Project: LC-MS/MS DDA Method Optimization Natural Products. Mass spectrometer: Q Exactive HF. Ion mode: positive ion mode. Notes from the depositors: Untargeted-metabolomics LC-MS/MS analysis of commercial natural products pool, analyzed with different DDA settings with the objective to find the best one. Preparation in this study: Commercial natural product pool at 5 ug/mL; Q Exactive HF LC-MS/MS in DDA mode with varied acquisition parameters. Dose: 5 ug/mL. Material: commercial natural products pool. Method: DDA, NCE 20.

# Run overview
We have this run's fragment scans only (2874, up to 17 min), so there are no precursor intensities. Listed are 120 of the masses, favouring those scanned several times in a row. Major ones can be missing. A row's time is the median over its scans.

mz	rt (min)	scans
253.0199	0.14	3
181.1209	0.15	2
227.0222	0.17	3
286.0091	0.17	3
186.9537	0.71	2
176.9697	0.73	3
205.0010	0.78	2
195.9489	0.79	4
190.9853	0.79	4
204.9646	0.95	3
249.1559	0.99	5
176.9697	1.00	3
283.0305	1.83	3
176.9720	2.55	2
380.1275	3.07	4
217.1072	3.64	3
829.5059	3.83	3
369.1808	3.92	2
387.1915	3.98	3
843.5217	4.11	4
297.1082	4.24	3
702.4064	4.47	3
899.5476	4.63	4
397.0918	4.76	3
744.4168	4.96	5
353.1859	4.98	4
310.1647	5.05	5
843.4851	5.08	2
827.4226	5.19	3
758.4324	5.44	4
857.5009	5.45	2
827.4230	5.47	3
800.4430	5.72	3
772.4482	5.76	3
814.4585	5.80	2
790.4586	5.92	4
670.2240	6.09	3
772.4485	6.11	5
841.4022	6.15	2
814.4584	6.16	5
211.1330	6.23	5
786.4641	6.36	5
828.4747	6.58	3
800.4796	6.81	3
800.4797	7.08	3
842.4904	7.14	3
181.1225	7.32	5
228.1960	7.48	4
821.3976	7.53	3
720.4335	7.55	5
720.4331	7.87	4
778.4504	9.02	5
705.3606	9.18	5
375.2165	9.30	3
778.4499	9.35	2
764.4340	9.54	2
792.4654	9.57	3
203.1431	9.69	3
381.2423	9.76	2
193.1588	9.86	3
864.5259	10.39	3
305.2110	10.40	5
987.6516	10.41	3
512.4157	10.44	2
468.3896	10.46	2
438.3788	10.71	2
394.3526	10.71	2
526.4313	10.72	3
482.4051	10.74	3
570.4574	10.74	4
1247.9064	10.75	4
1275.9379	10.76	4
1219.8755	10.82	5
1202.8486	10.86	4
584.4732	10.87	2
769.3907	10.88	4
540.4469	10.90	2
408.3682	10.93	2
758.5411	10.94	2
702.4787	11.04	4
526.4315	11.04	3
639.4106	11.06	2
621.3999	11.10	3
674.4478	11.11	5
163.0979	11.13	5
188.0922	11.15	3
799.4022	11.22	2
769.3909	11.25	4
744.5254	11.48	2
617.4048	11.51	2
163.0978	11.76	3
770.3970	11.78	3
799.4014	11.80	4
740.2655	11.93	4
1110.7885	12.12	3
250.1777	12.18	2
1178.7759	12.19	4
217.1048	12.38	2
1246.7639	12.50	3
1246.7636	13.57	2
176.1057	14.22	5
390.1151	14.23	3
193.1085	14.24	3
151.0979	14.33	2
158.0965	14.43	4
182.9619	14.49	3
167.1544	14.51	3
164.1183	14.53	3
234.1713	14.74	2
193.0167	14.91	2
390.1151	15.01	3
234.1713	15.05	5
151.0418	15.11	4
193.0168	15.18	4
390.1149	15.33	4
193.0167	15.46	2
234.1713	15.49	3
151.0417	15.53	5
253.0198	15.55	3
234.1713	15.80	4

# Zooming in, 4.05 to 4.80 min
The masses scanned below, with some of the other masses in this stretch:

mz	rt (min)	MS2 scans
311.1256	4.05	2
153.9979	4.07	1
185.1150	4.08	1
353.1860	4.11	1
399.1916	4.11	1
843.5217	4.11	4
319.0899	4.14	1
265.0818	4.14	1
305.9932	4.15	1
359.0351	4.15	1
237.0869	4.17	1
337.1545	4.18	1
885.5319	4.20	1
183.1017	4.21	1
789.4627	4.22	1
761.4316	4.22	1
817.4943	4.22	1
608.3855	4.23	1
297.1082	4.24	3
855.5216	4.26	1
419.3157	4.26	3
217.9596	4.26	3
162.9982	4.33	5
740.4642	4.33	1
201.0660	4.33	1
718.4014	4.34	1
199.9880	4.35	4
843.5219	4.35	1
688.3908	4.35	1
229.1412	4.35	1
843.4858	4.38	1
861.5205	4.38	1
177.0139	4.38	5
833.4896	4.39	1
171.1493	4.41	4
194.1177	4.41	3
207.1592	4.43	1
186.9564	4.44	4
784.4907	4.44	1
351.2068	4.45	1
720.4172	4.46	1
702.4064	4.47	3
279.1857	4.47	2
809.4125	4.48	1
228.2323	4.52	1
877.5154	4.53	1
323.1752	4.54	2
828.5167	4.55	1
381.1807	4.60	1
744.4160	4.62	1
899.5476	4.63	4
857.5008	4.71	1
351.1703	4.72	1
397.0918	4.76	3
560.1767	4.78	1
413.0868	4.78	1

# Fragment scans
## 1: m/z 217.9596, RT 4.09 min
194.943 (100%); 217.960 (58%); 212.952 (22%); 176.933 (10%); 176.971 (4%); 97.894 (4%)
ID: Reads as inorganic or metal-containing ion. Confidence 0.80.

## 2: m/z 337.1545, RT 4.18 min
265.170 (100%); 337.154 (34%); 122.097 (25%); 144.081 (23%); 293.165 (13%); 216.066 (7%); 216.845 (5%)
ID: C20H21N2O3+; most likely C20H20N2O3 as [M+H]+. No structure assigned. Confidence 0.71.
Peaks:
  337.154 = C20H21N2O3+ precursor
  293.165 = C19H21N2O+ loss of CO2
  265.170 = C18H21N2+ loss of C2O3
  216.066 = C12H10NO3+ loss of C8H11N
  144.081 = C10H10N+ loss of C10H11NO3
  122.097 = C8H12N+

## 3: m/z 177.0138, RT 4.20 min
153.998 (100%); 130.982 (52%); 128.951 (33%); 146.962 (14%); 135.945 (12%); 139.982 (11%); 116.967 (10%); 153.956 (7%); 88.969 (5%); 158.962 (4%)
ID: Reads as inorganic or metal-containing ion. Confidence 0.80.

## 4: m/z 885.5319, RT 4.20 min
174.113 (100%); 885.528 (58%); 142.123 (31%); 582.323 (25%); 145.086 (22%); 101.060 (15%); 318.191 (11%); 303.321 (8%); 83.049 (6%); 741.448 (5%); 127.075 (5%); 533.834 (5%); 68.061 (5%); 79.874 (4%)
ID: C45H77N2O15+; most likely C45H76N2O15 as [M+H]+. No structure assigned. Confidence 0.93. Class: Organooxygen compounds.
Peaks:
  885.528 = C45H77N2O15+ precursor
  318.191 = C15H28NO6+
  174.113 = C8H16NO3+
  145.086 = C7H13O3+
  142.123 = C8H16NO+
  127.075 = C7H11O2+
  101.060 = C5H9O2+
  83.049 = C5H7O+
Structure candidates for C45H76N2O15 [M+H]+, most likely first:
  0.50 spiramycin II, COC1C(OC(C)=O)CC(=O)OC(C)CC=CC=CC(OC2CCC(N(C)C)C(C)O2)C(C)CC(CC=O)C1OC1OC(C)C(OC2CC(C)(O)C(O)C(C)O2)C(N(C)C)C1O
  0.08 COC1C(O)CC(=O)OC(C)CC=CC=CC(OC2CCC(N(C)C)C(C)O2)C(C)CC(CC=O)C1OC1OC(C)C(OC2CC(C)(O)C(O)C(C)O2)C(N(C)C)C1OC(C)=O
  0.42 none of these

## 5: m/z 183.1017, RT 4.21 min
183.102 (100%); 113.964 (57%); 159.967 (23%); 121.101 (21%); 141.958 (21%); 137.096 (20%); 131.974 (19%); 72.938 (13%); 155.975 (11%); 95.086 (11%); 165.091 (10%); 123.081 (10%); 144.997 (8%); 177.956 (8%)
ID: The ion is C10H15O3+. A better scan would help confirm this.

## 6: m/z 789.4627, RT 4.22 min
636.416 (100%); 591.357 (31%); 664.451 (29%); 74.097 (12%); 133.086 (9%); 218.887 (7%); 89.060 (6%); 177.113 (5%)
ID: Fragments with one fitting formula: 133.086 C6H13O3+, 89.060 C4H9O2+. No confident formula. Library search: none.

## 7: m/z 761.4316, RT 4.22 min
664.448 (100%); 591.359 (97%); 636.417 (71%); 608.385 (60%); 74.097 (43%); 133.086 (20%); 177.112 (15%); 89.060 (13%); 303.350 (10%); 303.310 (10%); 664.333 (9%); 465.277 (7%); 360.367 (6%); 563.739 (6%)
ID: Fragments with one fitting formula: 133.086 C6H13O3+, 89.060 C4H9O2+. No confident formula. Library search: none.

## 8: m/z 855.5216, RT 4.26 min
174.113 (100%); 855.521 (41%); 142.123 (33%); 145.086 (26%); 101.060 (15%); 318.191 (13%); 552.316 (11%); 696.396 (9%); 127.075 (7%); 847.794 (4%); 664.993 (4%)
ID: Tentatively C=COC1C(O)CC(=O)OC(C)CC=CC=CC(OC2CCC(N(C)C)C(C)O2)C(C)CC(CC=O)C1OC1OC(C)C(OC2CC(C)(O)C(O)C(C)O2)C(N(C)C)C1O or a related isomer (C44H74N2O14, [M+H]+). Confidence 0.52.
Peaks:
  855.521 = C44H75N2O14+ precursor
  696.396 = C36H58NO12+ loss of C8H17NO2
  552.316 = C29H46NO9+
  318.191 = C15H28NO6+
  174.113 = C8H16NO3+
  145.086 = C7H13O3+
  142.123 = C8H16NO+
  127.075 = C7H11O2+
  101.060 = C5H9O2+
Structure candidates for C44H74N2O14 [M+H]+, most likely first:
  0.35 C=COC1C(O)CC(=O)OC(C)CC=CC=CC(OC2CCC(N(C)C)C(C)O2)C(C)CC(CC=O)C1OC1OC(C)C(OC2CC(C)(O)C(O)C(C)O2)C(N(C)C)C1O
  0.29 17-Methylenespiramycin, C=C(C=O)C1CC(C)C(OC2CCC(N(C)C)C(C)O2)C=CC=CCC(C)OC(=O)CC(O)C(OC)C1OC1OC(C)C(OC2CC(C)(O)C(O)C(C)O2)C(N(C)C)C1O
  0.03 CC(=O)OC1CC(=O)OC(C)CC=CC=CC(OC2CCC(N(C)C)C(C)O2)C(C)CC(CC=O)C(OC2OC(C)C(OC3CC(C)(O)C(O)C(C)O3)C(N(C)C)C2O)C1
  0.33 none of these

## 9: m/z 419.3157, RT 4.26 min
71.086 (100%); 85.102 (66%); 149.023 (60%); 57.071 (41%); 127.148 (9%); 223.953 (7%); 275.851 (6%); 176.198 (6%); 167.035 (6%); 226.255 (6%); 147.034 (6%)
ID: C26H43O4+; most likely C26H42O4 as [M+H]+. No structure assigned. Confidence 0.96. Class: Benzene and substituted derivatives.
Peaks:
  149.023 = C8H5O3+
  127.148 = C9H19+
  85.102 = C6H13+
  71.086 = C5H11+
  57.071 = C4H9+

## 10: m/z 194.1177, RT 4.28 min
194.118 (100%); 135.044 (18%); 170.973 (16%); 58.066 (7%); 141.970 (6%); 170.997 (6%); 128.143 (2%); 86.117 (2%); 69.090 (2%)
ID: The ion is C11H16NO2+. A better scan would help confirm this.

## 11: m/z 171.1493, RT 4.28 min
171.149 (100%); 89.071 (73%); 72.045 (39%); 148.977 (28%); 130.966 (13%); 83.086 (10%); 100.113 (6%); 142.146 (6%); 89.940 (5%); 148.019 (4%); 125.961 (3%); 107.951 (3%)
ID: Tentatively 3-Cyclohexyl-1,1-dimethylurea, CN(C)C(=O)NC1CCCCC1 (C9H18N2O, [M+H]+). Confidence 0.58.
Peaks:
  171.149 = C9H19N2O+ precursor
  100.113 = C6H14N+ loss of C3H5NO
  89.071 = C3H9N2O+ loss of C6H10
  83.086 = C6H11+ loss of C3H8N2O
  72.045 = C3H6NO+ loss of C6H13N
Structure candidates for C9H18N2O [M+H]+, most likely first:
  0.58 3-Cyclohexyl-1,1-dimethylurea, CN(C)C(=O)NC1CCCCC1
  0.42 none of these

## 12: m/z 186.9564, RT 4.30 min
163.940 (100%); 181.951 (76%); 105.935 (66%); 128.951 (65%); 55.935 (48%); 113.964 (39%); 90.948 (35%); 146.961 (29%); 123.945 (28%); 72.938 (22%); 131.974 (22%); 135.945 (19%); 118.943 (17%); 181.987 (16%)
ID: Reads as inorganic or metal-containing ion. Confidence 0.80.

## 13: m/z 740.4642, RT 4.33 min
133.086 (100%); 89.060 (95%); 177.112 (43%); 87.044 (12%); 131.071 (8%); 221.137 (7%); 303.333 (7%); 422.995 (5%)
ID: Likely HO-PEG16-OH, OCCOCCOCCOCCOCCOCCOCCOCCOCCOCCOCCOCCOCCOCCOCCOCCO (C32H66O17, [M+NH4]+). Confidence 0.82. Class: Organooxygen compounds.
Peaks:
  177.112 = C8H17O4+ from *CCOCCOCCOCCO
  133.086 = C6H13O3+ from *CCOCCOCCO
  131.071 = C6H11O3+
  89.060 = C4H9O2+ from *CCOCCO
  87.044 = C4H7O2+
Structure candidates for C32H66O17 [M+NH4]+, most likely first:
  0.82 HO-PEG16-OH, OCCOCCOCCOCCOCCOCCOCCOCCOCCOCCOCCOCCOCCOCCOCCOCCO
  0.18 none of these

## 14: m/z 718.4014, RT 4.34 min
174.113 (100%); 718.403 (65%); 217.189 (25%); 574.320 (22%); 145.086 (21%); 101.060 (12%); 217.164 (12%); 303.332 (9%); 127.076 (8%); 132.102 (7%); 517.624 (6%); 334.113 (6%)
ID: Fragments with one fitting formula: 174.113 C8H16NO3+, 145.086 C7H13O3+, 132.102 C6H14NO2+, 127.076 C7H11O2+, 101.060 C5H9O2+. No confident formula. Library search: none.

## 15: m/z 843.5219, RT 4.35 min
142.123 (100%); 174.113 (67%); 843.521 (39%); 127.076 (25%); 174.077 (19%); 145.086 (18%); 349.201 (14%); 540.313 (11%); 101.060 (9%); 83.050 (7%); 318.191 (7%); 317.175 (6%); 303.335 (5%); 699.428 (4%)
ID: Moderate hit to Spiramycin, C1(C)CC=CC=CC(OC2CCC(N(C)C)C(C)O2)C(C)CC(CC=O)C(OC2OC(C)C(OC3CC(C)(O)C(O)C(C)O3)C(N(C)C)C2O)C(OC)C(O)CC(=O)O1; C43H74N2O14 as [M+H]+. The formula is firmer than the structure.
Peaks:
  843.521 = C43H75N2O14+ precursor
  318.191 = C15H28NO6+
  174.113 = C8H16NO3+
  145.086 = C7H13O3+
  142.123 = C8H16NO+
  127.076 = C7H11O2+
  101.060 = C5H9O2+
  83.050 = C5H7O+

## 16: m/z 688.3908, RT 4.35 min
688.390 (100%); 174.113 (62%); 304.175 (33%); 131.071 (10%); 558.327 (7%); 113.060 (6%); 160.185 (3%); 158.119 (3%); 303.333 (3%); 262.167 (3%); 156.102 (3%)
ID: Formula candidates: C34H58NO13+ 0.69. Under C34H58NO13+: assigned ions: 558.327 C28H48NO10+, 304.175 C14H26NO6+, 174.113 C8H16NO3+, 156.102 C8H14NO2+, 131.071 C6H11O3+, 113.060 C6H9O2+. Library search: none.

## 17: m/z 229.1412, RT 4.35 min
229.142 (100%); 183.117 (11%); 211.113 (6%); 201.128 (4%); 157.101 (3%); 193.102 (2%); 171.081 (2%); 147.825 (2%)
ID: The ion is C10H22NaO4+. Another ion of the same compound would help confirm this.

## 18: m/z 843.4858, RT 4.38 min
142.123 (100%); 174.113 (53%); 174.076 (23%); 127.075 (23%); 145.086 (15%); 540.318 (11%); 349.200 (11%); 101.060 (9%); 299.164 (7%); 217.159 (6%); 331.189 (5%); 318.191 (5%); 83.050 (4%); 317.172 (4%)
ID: Ion formula probably C42H71N2O15+. Confidence 0.90.
Peaks:
  540.318 = C28H46NO9+
  349.200 = C20H29O5+
  318.191 = C15H28NO6+
  299.164 = C19H23O3+
  217.159 = C15H21O+
  174.113 = C8H16NO3+
  174.076 = C7H12NO4+
  145.086 = C7H13O3+
  142.123 = C8H16NO+
  127.075 = C7H11O2+
  101.060 = C5H9O2+
  83.050 = C5H7O+

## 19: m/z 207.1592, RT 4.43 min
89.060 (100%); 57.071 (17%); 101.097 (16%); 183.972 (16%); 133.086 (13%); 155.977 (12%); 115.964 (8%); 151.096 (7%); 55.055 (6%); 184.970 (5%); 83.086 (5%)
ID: Likely Triethylene glycol monobutyl ether, CCCCOCCOCCOCCO (C10H22O4, [M+H]+). Confidence 0.89. Class: Organooxygen compounds.
Peaks:
  151.096 = C6H15O4+ from *OCCOCCOCCO
  133.086 = C6H13O3+ from *CCOCCOCCO
  101.097 = C6H13O+ from *CCOCCCC
  89.060 = C4H9O2+ from *CCOCCO
  83.086 = C6H11+
  57.071 = C4H9+ from *CCCC
  55.055 = C4H7+
Structure candidates for C10H22O4 [M+H]+, most likely first:
  0.89 Triethylene glycol monobutyl ether, CCCCOCCOCCOCCO
  0.11 none of these

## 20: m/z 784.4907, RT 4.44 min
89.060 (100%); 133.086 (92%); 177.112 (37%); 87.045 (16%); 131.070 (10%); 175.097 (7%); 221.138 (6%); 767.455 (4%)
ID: Likely HO-PEG17-OH, OCCOCCOCCOCCOCCOCCOCCOCCOCCOCCOCCOCCOCCOCCOCCOCCOCCO (C34H70O18, [M+NH4]+). Confidence 0.87.
Peaks:
  221.138 = C10H21O5+ from *CCOCCOCCOCCOCCO
  177.112 = C8H17O4+ from *CCOCCOCCOCCO
  175.097 = C8H15O4+
  133.086 = C6H13O3+ from *CCOCCOCCO
  131.070 = C6H11O3+
  89.060 = C4H9O2+ from *CCOCCO
  87.045 = C4H7O2+
Structure candidates for C34H70O18 [M+NH4]+, most likely first:
  0.87 HO-PEG17-OH, OCCOCCOCCOCCOCCOCCOCCOCCOCCOCCOCCOCCOCCOCCOCCOCCOCCO
  0.13 none of these

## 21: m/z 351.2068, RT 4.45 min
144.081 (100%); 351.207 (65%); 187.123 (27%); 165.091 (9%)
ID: The ion is C22H27N2O2+. Confidence 0.99.
Peaks:
  351.207 = C22H27N2O2+ precursor
  187.123 = C12H15N2+ loss of C10H12O2
  165.091 = C10H13O2+ loss of C12H14N2
  144.081 = C10H10N+

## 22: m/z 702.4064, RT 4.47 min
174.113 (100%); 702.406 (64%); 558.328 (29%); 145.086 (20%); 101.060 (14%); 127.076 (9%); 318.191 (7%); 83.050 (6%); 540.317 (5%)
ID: Tentatively Turimycin, COC1C(O)CC(=O)OC(C)CC=CC=CC(O)C(C)CC(CC=O)C1OC1OC(C)C(OC2CC(C)(O)C(O)C(C)O2)C(N(C)C)C1O (C35H59NO13, [M+H]+). Confidence 0.57. Class: Organooxygen compounds.
Peaks:
  702.406 = C35H60NO13+ precursor
  558.328 = C28H48NO10+ loss of C7H12O3
  540.317 = C28H46NO9+ loss of C7H14O4
  318.191 = C15H28NO6+
  174.113 = C8H16NO3+
  145.086 = C7H13O3+
  127.076 = C7H11O2+
  101.060 = C5H9O2+
  83.050 = C5H7O+
Structure candidates for C35H59NO13 [M+H]+, most likely first:
  0.57 Turimycin, COC1C(O)CC(=O)OC(C)CC=CC=CC(O)C(C)CC(CC=O)C1OC1OC(C)C(OC2CC(C)(O)C(O)C(C)O2)C(N(C)C)C1O
  0.03 COC1C(O)CC(=O)OC(C)CC=CC=CC(O)C(C)CC(C(C)=O)C1OC1OC(C)C(OC2CC(C)(O)C(O)C(C)O2)C(N(C)C)C1O
  0.40 none of these

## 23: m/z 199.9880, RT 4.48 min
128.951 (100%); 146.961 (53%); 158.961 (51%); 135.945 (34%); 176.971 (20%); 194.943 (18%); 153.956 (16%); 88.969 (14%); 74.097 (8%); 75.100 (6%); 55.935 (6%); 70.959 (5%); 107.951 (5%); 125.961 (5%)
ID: Reads as inorganic or metal-containing ion. Confidence 0.80.

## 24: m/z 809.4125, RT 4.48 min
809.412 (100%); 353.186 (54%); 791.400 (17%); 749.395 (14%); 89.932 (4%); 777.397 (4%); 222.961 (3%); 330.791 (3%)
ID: C46H57N4O9+; most likely C46H56N4O9 as [M+H]+. No structure assigned. Confidence 0.94.
Peaks:
  809.412 = C46H57N4O9+ precursor
  791.400 = C46H55N4O8+ loss of H2O
  353.186 = C21H25N2O3+
Structure candidates for C46H56N4O9 [M+H]+, most likely first:
  0.17 CCC1(O)CN2CCC34C(=Nc5ccccc53)C(C(=O)OC)(c3cc5c(cc3OC)N(C)C3C(O)(C(=O)OC)C(OC(C)=O)C6(CC)C=CCN7CCC53C76)CC(C2)C14
  0.08 Leurosine, CCC12CN3CCc4c([nH]c5ccccc45)C(C(=O)OC)(c4cc5c(cc4OC)N(C)C4C(O)(C(=O)OC)C(OC(C)=O)C6(CC)C=CCN7CCC54C76)CC(C3)C1O2
  0.07 CCC1(O)CC2CC(C(=O)OC)(c3cc4c(cc3OC)N(C)C3C(O)(C(=O)OC)C(OC(C)=O)C5(CC)C=CCN6CCC43C65)C3=Nc4ccccc4C34CCN(C1)C24
  0.06 CCC12C=CCN3CCC4(c5cc(C6(C(=O)OC)CC7CN8CCC9(C6=Nc6ccccc69)C(CC)(C8)C7O)c(OC)cc5N(C)C4C(O)(C(=O)OC)C1OC(C)=O)C32
  0.04 C=CC1(O)CC2CN(CCc3c([nH]c4ccccc34)C(C(=O)OC)(c3cc4c(cc3OC)N(C)C3C(O)(C(=O)OC)C(OC(C)=O)C5(CC)C=CCN6CCC43C65)C2)C1
  0.58 none of these

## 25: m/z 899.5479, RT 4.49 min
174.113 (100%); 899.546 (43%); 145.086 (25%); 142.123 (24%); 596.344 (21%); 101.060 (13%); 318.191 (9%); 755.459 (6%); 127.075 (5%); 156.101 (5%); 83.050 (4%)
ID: C46H79N2O15+; most likely C46H78N2O15 as [M+H]+. No structure assigned. Confidence 0.98. Class: Organooxygen compounds.
Peaks:
  899.546 = C46H79N2O15+ precursor
  755.459 = C40H67O13+ loss of C6H12N2O2
  596.344 = C31H50NO10+
  318.191 = C15H28NO6+
  174.113 = C8H16NO3+
  156.101 = C8H14NO2+
  145.086 = C7H13O3+
  142.123 = C8H16NO+
  127.075 = C7H11O2+
  101.060 = C5H9O2+
  83.050 = C5H7O+
Structure candidates for C46H78N2O15 [M+H]+, most likely first:
  0.47 Spiramycin III, CCC(=O)OC1CC(=O)OC(C)CC=CC=CC(OC2CCC(N(C)C)C(C)O2)C(C)CC(CC=O)C(OC2OC(C)C(OC3CC(C)(O)C(O)C(C)O3)C(N(C)C)C2O)C1OC
  0.09 CCC(=O)OC1CC(=O)OC(C)CC=CC=CC(OC2CCC(N(C)C)C(C)O2)C(C)CC(OC=O)C(OC2OC(C)C(OC3CC(C)(O)C(O)C(C)O3)C(N(C)C)C2O)C1CC
  0.04 COC1C(OC(C)=O)CC(=O)OC(C)CC=CC=CC(OC2CCC(N(C)C)C(C)O2)C(C)CC(CC=O)C1OC1OC(C)C(OC2CC(C)(OC)C(O)C(C)O2)C(N(C)C)C1O (in silico)
  0.03 CCC(=O)OC1C(OC2C(CC=O)CC(C)C(OC3CCC(N(C)C)C(C)O3)C=CC=CCC(C)OC(=O)CC(O)C2OC)OC(C)C(OC2CC(C)(O)C(O)C(C)O2)C1N(C)C
  0.37 none of these

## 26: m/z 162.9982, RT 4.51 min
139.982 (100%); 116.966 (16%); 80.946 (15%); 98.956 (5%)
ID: Reads as inorganic or metal-containing ion. Confidence 0.80.

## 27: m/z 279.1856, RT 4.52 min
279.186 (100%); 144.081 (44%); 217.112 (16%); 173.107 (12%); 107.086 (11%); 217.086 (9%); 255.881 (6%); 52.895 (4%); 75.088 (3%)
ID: The ion is C19H23N2+. Confidence 0.99.
Peaks:
  279.186 = C19H23N2+ precursor
  173.107 = C11H13N2+ loss of C8H10
  144.081 = C10H10N+ loss of C9H13N
  107.086 = C8H11+ loss of C11H12N2

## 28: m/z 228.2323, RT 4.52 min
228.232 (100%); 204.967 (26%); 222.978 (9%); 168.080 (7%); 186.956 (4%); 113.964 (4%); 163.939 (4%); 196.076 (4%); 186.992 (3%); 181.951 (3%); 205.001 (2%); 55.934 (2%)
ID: Ion formula probably C14H30NO+.

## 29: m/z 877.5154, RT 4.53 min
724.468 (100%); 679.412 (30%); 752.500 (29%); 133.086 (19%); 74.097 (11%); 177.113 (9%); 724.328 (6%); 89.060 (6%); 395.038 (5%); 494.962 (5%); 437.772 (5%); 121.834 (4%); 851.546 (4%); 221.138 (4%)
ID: Fragments with one fitting formula: 133.086 C6H13O3+, 89.060 C4H9O2+. No confident formula. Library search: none.

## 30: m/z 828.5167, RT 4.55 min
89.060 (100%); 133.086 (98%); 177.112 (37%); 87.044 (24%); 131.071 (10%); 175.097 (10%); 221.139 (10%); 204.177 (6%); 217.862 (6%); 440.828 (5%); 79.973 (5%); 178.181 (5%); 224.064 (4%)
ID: Tentatively OCCOCCOCCOCCOCCOCCOCCOCCOCCOCCOCCOCCOCCOCCOCCOCCOCCOCCO (C36H74O19, [M+NH4]+). Confidence 0.69. Class: Organooxygen compounds.
Peaks:
  221.139 = C10H21O5+
  177.112 = C8H17O4+
  175.097 = C8H15O4+
  133.086 = C6H13O3+
  131.071 = C6H11O3+
  89.060 = C4H9O2+
  87.044 = C4H7O2+
Structure candidates for C36H74O19 [M+NH4]+, most likely first:
  0.69 OCCOCCOCCOCCOCCOCCOCCOCCOCCOCCOCCOCCOCCOCCOCCOCCOCCOCCO
  0.31 none of these

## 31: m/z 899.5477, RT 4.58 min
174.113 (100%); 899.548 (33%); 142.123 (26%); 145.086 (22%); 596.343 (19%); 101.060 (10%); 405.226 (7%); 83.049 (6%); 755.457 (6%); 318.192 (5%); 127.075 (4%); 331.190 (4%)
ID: C46H79N2O15+; most likely C46H78N2O15 as [M+H]+. No structure assigned. Confidence 0.98. Class: Organooxygen compounds.
Peaks:
  899.548 = C46H79N2O15+ precursor
  755.457 = C40H67O13+ loss of C6H12N2O2
  596.343 = C31H50NO10+
  318.192 = C15H28NO6+
  174.113 = C8H16NO3+
  145.086 = C7H13O3+
  142.123 = C8H16NO+
  127.075 = C7H11O2+
  101.060 = C5H9O2+
  83.049 = C5H7O+
Structure candidates for C46H78N2O15 [M+H]+, most likely first:
  0.47 Spiramycin III, CCC(=O)OC1CC(=O)OC(C)CC=CC=CC(OC2CCC(N(C)C)C(C)O2)C(C)CC(CC=O)C(OC2OC(C)C(OC3CC(C)(O)C(O)C(C)O3)C(N(C)C)C2O)C1OC
  0.09 CCC(=O)OC1CC(=O)OC(C)CC=CC=CC(OC2CCC(N(C)C)C(C)O2)C(C)CC(OC=O)C(OC2OC(C)C(OC3CC(C)(O)C(O)C(C)O3)C(N(C)C)C2O)C1CC
  0.04 COC1C(OC(C)=O)CC(=O)OC(C)CC=CC=CC(OC2CCC(N(C)C)C(C)O2)C(C)CC(CC=O)C1OC1OC(C)C(OC2CC(C)(OC)C(O)C(C)O2)C(N(C)C)C1O (in silico)
  0.03 CCC(=O)OC1C(OC2C(CC=O)CC(C)C(OC3CCC(N(C)C)C(C)O3)C=CC=CCC(C)OC(=O)CC(O)C2OC)OC(C)C(OC2CC(C)(O)C(O)C(C)O2)C1N(C)C
  0.37 none of these

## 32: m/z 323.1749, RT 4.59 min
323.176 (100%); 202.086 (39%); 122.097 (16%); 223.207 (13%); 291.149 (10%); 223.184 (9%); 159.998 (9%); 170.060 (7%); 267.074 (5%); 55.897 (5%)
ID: C20H23N2O2+; most likely C20H22N2O2 as [M+H]+. No structure assigned. Confidence 0.78.
Peaks:
  323.176 = C20H23N2O2+ precursor
  291.149 = C19H19N2O+ loss of CH4O
  202.086 = C12H12NO2+ loss of C8H11N
  170.060 = C11H8NO+ loss of C9H15NO
  122.097 = C8H12N+
Structure candidates for C20H22N2O2 [M+H]+, most likely first:
  0.22 Akuammicine, CC=C1CN2CCC34C(=Nc5ccccc53)C(C(=O)OC)C1CC24
  0.78 none of these

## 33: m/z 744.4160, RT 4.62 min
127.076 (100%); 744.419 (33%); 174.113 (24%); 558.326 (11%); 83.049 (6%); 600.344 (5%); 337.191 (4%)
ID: Tentatively Leucomycin A9, COC1C(O)CC(=O)OC(C)CC=CC=CC(O)C(C)CC(CC=O)C1OC1OC(C)C(OC2CC(C)(O)C(OC(C)=O)C(C)O2)C(N(C)C)C1O or a related isomer (C37H61NO14, [M+H]+). Confidence 0.51. Class: Organooxygen compounds.
Peaks:
  744.419 = C37H62NO14+ precursor
  558.326 = C28H48NO10+ loss of C9H14O4
  174.113 = C8H16NO3+
  127.076 = C7H11O2+
  83.049 = C5H7O+
Structure candidates for C37H61NO14 [M+H]+, most likely first:
  0.24 Leucomycin A9, COC1C(O)CC(=O)OC(C)CC=CC=CC(O)C(C)CC(CC=O)C1OC1OC(C)C(OC2CC(C)(O)C(OC(C)=O)C(C)O2)C(N(C)C)C1O
  0.20 COC1C(O)CC(=O)OC(C)CC=CC=CC(O)C(C)CC(CC=O)C1OC1OC(C)C(OC2CC(C)(OC(C)=O)C(O)C(C)O2)C(N(C)C)C1O
  0.56 none of these

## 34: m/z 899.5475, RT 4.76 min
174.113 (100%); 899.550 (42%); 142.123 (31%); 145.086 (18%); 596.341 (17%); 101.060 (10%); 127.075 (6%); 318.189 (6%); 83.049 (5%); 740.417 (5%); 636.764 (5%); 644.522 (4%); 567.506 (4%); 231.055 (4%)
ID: C46H79N2O15+; most likely C46H78N2O15 as [M+H]+. No structure assigned. Confidence 0.98. Class: Organooxygen compounds.
Peaks:
  899.550 = C46H79N2O15+ precursor
  174.113 = C8H16NO3+
  145.086 = C7H13O3+
  142.123 = C8H16NO+
  127.075 = C7H11O2+
  101.060 = C5H9O2+
  83.049 = C5H7O+
Structure candidates for C46H78N2O15 [M+H]+, most likely first:
  0.47 Spiramycin III, CCC(=O)OC1CC(=O)OC(C)CC=CC=CC(OC2CCC(N(C)C)C(C)O2)C(C)CC(CC=O)C(OC2OC(C)C(OC3CC(C)(O)C(O)C(C)O3)C(N(C)C)C2O)C1OC
  0.09 CCC(=O)OC1CC(=O)OC(C)CC=CC=CC(OC2CCC(N(C)C)C(C)O2)C(C)CC(OC=O)C(OC2OC(C)C(OC3CC(C)(O)C(O)C(C)O3)C(N(C)C)C2O)C1CC
  0.04 COC1C(OC(C)=O)CC(=O)OC(C)CC=CC=CC(OC2CCC(N(C)C)C(C)O2)C(C)CC(CC=O)C1OC1OC(C)C(OC2CC(C)(OC)C(O)C(C)O2)C(N(C)C)C1O (in silico)
  0.03 CCC(=O)OC1C(OC2C(CC=O)CC(C)C(OC3CCC(N(C)C)C(C)O3)C=CC=CCC(C)OC(=O)CC(O)C2OC)OC(C)C(OC2CC(C)(O)C(O)C(C)O2)C1N(C)C
  0.37 none of these

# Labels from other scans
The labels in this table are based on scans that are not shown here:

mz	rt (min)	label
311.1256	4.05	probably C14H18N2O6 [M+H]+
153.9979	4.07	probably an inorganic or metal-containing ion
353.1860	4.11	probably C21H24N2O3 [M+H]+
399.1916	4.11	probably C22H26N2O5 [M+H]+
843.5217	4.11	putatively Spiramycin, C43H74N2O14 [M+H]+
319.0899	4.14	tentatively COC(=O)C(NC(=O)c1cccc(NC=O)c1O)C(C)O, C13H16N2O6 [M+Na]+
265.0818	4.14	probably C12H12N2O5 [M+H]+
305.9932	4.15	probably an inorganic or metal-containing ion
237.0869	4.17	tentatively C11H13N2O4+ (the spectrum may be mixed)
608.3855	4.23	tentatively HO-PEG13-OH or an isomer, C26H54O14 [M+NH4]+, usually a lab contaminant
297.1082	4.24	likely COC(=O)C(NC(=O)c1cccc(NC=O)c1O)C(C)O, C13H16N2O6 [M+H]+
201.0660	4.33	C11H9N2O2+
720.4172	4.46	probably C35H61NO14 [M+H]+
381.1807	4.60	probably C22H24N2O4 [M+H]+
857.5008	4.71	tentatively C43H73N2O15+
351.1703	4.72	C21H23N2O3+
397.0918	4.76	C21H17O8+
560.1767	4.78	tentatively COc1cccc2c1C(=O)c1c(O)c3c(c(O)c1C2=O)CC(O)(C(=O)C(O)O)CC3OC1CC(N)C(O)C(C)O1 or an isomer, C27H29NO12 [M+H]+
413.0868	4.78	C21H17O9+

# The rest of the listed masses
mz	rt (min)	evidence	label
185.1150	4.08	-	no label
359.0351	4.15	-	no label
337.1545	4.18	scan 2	probably C20H20N2O3 [M+H]+
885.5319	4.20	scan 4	probably C45H76N2O15 [M+H]+
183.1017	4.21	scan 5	probably C10H15O3+
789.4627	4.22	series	likely an ethoxylated polymer, in a series with steps of C2H4O
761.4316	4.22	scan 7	no label
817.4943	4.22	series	likely an ethoxylated polymer, in a series with steps of C2H4O
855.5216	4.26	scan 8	tentatively C=COC1C(O)CC(=O)OC(C)CC=CC=CC(OC2CCC(N(C)C)C(C)O2)C(C)CC(CC=O)C1OC1OC(C)C(OC2CC(C)(O)C(O)C(C)O2)C(N(C)C)C1O or an isomer, C44H74N2O14 [M+H]+
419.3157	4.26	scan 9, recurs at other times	probably C26H42O4 [M+H]+ (perhaps background, or a peak's tail)
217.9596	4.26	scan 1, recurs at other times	probably an inorganic or metal-containing ion (perhaps background, or a peak's tail)
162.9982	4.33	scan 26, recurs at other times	probably an inorganic or metal-containing ion (perhaps background, or a peak's tail)
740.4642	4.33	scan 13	likely HO-PEG16-OH, C32H66O17 [M+NH4]+, usually a lab contaminant
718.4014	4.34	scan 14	no label
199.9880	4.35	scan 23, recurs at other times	probably an inorganic or metal-containing ion (perhaps background, or a peak's tail)
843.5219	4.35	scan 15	tentatively Spiramycin or an isomer, C43H74N2O14 [M+H]+
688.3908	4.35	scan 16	no label
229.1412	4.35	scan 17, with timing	probably [M+Na]+ of the molecule that gives 207.1592 (likely Triethylene glycol monobutyl ether), usually a lab contaminant
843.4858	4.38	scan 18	tentatively C42H71N2O15+
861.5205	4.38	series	likely an ethoxylated polymer, in a series with steps of C2H4O
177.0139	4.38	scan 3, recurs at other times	probably an inorganic or metal-containing ion (perhaps background, or a peak's tail)
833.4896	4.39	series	likely an ethoxylated polymer, in a series with steps of C2H4O
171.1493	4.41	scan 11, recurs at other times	tentatively 3-Cyclohexyl-1,1-dimethylurea, C9H18N2O [M+H]+ (perhaps background, or a peak's tail)
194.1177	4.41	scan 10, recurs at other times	probably C11H16NO2+ (perhaps background, or a peak's tail)
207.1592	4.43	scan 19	likely Triethylene glycol monobutyl ether, C10H22O4 [M+H]+, usually a lab contaminant
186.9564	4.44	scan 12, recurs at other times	probably an inorganic or metal-containing ion (perhaps background, or a peak's tail)
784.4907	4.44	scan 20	likely HO-PEG17-OH, C34H70O18 [M+NH4]+, usually a lab contaminant
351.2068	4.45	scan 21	C22H27N2O2+
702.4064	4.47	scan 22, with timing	tentatively Turimycin, C35H59NO13 [M+H]+, though it may just be [M+H-H2O]+ of the molecule that gives 720.4172 (C35H61NO14)
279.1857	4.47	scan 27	C19H23N2+
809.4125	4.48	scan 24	probably C46H56N4O9 [M+H]+
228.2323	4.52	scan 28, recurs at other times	tentatively C14H30NO+ (perhaps background, or a peak's tail)
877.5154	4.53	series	likely an ethoxylated polymer, in a series with steps of C2H4O
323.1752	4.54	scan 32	probably C20H22N2O2 [M+H]+
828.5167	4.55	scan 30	tentatively OCCOCCOCCOCCOCCOCCOCCOCCOCCOCCOCCOCCOCCOCCOCCOCCOCCOCCO, C36H74O19 [M+NH4]+, usually a lab contaminant
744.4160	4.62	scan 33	tentatively Leucomycin A9 or an isomer, C37H61NO14 [M+H]+
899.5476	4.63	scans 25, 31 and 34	probably C46H78N2O15 [M+H]+

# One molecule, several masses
- At 4.43 min, 2 masses probably come from one molecule, likely Triethylene glycol monobutyl ether (C10H22O4), usually a lab contaminant: 207.1592 [M+H]+ and 229.1412 [M+Na]+.